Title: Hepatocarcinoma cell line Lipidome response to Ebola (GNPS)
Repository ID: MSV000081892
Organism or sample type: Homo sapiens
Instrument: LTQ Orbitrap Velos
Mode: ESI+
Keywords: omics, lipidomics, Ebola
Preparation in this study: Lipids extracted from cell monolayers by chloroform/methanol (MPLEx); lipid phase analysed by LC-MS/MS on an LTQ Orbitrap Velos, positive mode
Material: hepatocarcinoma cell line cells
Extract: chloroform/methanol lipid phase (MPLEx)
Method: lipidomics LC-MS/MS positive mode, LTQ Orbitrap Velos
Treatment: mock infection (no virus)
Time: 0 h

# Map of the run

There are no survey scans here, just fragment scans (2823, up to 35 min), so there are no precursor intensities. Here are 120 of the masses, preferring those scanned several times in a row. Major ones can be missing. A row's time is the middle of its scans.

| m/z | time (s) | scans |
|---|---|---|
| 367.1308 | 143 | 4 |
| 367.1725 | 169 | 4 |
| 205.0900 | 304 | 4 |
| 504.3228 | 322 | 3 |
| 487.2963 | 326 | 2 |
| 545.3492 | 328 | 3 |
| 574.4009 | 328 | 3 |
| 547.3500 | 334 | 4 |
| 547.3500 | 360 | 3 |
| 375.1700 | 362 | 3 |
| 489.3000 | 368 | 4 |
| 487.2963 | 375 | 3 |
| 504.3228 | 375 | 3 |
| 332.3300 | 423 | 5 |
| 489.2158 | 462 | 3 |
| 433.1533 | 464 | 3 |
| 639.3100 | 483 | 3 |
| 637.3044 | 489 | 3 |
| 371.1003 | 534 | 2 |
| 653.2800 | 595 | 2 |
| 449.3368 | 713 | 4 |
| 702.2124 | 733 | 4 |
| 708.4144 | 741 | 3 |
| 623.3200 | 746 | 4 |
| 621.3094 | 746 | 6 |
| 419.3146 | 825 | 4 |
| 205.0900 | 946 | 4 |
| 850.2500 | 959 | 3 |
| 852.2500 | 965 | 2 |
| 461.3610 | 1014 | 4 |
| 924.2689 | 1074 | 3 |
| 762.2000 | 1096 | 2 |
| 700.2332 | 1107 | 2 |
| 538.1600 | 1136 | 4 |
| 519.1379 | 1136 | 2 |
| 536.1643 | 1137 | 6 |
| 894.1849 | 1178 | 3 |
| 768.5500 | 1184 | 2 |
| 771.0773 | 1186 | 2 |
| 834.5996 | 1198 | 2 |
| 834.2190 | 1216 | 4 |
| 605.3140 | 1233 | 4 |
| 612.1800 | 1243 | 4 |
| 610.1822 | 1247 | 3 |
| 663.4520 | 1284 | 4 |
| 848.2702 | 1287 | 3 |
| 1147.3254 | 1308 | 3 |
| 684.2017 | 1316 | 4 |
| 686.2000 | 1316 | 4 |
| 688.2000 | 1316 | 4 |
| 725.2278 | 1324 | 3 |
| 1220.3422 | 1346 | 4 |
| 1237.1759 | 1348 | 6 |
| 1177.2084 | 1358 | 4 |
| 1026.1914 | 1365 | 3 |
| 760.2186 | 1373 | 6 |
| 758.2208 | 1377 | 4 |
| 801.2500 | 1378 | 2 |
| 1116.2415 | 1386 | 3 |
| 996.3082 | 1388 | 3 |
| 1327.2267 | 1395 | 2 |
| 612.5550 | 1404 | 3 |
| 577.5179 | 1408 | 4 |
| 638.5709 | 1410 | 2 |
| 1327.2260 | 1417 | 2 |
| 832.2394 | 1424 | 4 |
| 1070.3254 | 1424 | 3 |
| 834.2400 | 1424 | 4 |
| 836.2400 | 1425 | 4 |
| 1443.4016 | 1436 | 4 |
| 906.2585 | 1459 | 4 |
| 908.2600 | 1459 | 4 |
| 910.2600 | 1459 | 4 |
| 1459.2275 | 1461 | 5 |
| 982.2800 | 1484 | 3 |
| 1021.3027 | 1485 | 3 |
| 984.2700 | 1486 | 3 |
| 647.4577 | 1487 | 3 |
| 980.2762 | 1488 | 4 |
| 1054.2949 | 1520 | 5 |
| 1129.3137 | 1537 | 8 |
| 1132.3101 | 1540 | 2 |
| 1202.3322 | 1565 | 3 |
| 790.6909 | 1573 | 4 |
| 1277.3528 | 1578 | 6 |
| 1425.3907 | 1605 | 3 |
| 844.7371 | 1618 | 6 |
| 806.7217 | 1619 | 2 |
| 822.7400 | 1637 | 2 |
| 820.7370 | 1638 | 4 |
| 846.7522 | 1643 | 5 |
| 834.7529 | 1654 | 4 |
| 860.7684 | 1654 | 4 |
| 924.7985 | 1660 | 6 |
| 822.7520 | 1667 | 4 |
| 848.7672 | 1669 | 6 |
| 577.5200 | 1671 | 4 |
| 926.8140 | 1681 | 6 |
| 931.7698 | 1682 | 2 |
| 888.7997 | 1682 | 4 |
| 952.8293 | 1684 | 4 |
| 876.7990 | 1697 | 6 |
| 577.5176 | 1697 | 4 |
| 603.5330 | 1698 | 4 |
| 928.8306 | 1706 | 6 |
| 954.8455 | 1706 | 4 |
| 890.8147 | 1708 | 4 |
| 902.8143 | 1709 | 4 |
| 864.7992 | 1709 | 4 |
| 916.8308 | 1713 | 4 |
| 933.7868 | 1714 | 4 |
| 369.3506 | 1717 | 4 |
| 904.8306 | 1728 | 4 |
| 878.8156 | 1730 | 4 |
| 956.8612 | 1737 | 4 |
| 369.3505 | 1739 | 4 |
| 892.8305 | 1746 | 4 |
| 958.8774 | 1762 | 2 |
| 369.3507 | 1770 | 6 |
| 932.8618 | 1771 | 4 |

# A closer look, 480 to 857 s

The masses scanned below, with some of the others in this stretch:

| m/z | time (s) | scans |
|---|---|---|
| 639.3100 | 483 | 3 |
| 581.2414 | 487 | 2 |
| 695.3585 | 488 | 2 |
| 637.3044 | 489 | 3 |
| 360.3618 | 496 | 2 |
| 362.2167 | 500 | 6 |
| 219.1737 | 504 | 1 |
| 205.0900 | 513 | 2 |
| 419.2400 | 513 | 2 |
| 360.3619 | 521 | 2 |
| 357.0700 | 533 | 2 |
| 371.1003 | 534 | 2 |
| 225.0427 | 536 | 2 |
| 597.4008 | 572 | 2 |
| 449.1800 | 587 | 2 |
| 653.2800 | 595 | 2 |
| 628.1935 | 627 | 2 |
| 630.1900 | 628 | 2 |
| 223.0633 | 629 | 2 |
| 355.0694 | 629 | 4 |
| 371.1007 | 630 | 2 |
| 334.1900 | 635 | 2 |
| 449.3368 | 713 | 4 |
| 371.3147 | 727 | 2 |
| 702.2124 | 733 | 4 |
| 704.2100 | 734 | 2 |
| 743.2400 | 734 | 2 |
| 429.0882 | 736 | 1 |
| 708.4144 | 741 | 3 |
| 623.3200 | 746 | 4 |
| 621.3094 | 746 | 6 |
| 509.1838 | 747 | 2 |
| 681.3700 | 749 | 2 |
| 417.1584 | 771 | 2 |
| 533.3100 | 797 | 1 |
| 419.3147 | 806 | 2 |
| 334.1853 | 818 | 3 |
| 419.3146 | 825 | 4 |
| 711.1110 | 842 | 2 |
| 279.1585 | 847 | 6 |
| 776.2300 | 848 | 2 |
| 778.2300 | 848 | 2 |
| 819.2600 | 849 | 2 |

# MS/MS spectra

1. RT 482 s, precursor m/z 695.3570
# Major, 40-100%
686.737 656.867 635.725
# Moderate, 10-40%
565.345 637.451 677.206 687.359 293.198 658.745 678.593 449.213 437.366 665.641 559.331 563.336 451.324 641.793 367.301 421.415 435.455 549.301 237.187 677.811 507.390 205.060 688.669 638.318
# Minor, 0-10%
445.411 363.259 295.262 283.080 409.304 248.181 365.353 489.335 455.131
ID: Tentative composition C35H57N2O8P2+. This ion alone may not settle the call. Much of the strong signal is not assigned to this ion.

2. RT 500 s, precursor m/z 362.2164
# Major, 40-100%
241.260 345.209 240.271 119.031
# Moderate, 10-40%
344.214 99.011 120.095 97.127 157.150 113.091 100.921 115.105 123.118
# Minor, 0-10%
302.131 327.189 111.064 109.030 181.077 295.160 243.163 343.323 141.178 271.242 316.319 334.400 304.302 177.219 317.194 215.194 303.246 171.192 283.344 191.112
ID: The ion is C17H32NO7+. This scan alone may not settle the call. Much of the strong signal is not assigned to this ion.

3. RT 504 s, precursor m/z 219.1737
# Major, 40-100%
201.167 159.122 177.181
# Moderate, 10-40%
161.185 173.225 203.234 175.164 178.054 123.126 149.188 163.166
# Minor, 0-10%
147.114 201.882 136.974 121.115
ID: Tentative composition C15H23O+. This spectrum alone may not be enough to confirm it. Much of the strong signal is not assigned to this ion.

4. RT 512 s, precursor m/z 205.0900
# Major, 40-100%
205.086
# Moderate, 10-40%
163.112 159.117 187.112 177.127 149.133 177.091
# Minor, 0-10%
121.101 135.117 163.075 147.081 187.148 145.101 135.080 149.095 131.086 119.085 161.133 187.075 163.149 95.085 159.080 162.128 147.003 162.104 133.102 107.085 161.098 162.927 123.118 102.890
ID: Small ions: 145.101 C11H13+.

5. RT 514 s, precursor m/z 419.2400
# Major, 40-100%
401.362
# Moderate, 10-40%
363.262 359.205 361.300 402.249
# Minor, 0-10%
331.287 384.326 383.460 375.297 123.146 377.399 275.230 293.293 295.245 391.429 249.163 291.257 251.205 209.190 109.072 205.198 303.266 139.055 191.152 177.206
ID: Tentative composition C22H36NaO6+. This scan alone may not settle the call. Much of the strong signal is not assigned to this ion.

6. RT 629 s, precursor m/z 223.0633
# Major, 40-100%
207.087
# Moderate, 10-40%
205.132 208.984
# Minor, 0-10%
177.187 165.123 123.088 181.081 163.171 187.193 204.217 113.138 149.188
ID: Reads as siloxane background ion. This scan alone may not settle the call. Estimated probability 0.93.

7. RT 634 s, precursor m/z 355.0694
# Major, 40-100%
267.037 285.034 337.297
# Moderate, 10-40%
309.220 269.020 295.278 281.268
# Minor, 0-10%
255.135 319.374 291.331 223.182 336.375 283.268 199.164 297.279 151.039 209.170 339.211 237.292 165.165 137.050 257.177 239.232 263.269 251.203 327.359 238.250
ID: Reads as siloxane background ion. This scan alone may not settle the call. Estimated probability 0.93.

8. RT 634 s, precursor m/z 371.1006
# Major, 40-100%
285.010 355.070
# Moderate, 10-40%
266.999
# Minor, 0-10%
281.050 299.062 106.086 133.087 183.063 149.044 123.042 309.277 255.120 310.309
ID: Reads as siloxane background ion. This scan alone may not settle the call. Estimated probability 0.93.

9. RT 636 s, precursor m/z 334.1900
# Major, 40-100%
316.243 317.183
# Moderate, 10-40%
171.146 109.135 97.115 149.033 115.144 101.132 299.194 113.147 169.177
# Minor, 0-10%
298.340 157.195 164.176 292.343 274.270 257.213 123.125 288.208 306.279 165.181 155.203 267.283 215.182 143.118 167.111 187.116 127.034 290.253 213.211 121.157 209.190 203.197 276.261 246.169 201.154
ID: Small ions: 157.195 C11H25+, 143.118 C7H15N2O+, 101.132 C7H17+.

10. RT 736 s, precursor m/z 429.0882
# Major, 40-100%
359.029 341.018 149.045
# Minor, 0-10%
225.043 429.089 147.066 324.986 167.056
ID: Reads as siloxane background ion. Estimated probability 0.95.

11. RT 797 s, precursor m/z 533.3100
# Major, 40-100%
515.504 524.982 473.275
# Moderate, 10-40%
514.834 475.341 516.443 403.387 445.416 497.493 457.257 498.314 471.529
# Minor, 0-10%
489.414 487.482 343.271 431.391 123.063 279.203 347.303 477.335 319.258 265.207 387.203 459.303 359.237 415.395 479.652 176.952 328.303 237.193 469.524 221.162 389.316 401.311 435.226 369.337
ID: Tentative composition C30H45O8+. This scan alone may not settle the call. Much of the strong signal is not assigned to this ion.

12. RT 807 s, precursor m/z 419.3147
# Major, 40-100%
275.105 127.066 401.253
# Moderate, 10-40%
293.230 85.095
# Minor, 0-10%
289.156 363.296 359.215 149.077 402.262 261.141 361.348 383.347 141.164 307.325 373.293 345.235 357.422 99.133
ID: The ion is C26H43O4+. This scan alone may not settle the call. Much of the strong signal is not assigned to this ion.

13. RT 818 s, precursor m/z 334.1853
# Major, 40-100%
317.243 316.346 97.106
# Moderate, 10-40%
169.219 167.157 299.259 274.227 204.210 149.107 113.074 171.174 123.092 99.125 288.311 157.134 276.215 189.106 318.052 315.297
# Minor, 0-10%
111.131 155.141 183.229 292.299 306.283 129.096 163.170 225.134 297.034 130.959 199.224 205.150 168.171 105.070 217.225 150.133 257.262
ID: Small ions: 171.174 C11H23O+, 157.134 C8H17N2O+.

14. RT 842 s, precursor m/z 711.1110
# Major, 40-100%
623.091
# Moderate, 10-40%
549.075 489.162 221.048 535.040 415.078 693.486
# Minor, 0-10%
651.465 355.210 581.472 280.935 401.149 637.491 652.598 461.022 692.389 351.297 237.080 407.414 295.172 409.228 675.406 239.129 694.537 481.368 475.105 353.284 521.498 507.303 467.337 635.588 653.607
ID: Reads as siloxane background ion. This scan alone may not settle the call. Estimated probability 0.93.

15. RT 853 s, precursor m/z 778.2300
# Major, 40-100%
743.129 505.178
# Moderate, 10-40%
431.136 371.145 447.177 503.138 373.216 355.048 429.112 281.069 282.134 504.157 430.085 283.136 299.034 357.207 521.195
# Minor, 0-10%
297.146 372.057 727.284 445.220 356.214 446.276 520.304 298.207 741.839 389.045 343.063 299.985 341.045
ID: Reads as siloxane background ion. This scan alone may not settle the call. Estimated probability 0.93.

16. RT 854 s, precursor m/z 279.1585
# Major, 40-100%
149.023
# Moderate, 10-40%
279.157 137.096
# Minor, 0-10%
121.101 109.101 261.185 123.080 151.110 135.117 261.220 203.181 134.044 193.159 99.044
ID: Likely formula C16H22O4 ([M+H]+, ion C16H23O4+). Estimated probability 0.94. Likely class: Benzene and substituted derivatives.
Fragment ions: m/z 279.157 C16H23O4+ (precursor); m/z 149.023 C8H5O3+ (loss of C8H18O); m/z 137.096 C9H13O+ (loss of C7H10O3); m/z 135.117 C10H15+ (loss of C6H8O4); m/z 123.080 C8H11O+ (loss of C8H12O3); m/z 121.101 C9H13+ (loss of C7H10O4); m/z 109.101 C8H13+ (loss of C8H10O4)

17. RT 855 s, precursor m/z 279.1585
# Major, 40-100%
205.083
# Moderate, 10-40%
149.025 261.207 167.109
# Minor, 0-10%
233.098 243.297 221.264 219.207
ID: The ion is C16H23O4+. Much of the strong signal is not assigned to this ion.

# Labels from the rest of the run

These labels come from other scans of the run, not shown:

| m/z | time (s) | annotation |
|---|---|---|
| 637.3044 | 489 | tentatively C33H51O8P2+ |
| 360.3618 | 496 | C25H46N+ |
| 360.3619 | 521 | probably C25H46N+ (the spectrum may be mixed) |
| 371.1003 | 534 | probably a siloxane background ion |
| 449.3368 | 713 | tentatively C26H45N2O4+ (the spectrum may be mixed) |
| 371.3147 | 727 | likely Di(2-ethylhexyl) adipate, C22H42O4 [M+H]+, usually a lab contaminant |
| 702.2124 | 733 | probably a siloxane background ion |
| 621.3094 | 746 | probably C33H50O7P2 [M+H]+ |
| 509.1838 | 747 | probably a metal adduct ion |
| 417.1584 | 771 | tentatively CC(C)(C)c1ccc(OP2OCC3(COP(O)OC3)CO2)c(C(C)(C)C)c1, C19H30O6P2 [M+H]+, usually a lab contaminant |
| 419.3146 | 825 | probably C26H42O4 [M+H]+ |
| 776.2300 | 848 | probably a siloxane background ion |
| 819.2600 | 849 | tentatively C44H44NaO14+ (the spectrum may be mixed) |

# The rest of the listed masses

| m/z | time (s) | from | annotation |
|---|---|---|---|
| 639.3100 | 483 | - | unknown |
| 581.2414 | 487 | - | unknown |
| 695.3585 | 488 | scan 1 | tentatively C35H57N2O8P2+ (the spectrum may be mixed) |
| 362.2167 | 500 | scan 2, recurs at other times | probably C17H32NO7+ (the spectrum may be mixed) (perhaps background, or a peak's tail) |
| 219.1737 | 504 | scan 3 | tentatively C15H23O+ (the spectrum may be mixed) |
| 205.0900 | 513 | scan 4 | unknown |
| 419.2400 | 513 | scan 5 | tentatively C22H36NaO6+ (the spectrum may be mixed) |
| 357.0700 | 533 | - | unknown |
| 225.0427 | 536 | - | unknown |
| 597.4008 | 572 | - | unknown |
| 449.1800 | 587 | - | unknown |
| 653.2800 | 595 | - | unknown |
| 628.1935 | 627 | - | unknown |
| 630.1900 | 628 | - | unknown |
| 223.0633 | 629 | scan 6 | probably a siloxane background ion |
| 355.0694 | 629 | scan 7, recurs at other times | probably a siloxane background ion (perhaps background, or a peak's tail) |
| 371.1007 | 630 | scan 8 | probably a siloxane background ion |
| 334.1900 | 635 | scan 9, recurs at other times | unknown (perhaps background, or a peak's tail) |
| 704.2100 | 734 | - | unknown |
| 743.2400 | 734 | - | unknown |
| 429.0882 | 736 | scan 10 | probably a siloxane background ion |
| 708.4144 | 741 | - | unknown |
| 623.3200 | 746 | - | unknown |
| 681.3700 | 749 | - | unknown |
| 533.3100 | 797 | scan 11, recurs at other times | tentatively C30H45O8+ (the spectrum may be mixed) (perhaps background, or a peak's tail) |
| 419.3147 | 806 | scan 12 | probably C26H43O4+ (the spectrum may be mixed) |
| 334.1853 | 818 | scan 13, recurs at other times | unknown (perhaps background, or a peak's tail) |
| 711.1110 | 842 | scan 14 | probably a siloxane background ion |
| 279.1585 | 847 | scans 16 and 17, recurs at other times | probably C16H22O4 [M+H]+ (perhaps background, or a peak's tail) |
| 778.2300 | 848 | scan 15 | probably a siloxane background ion |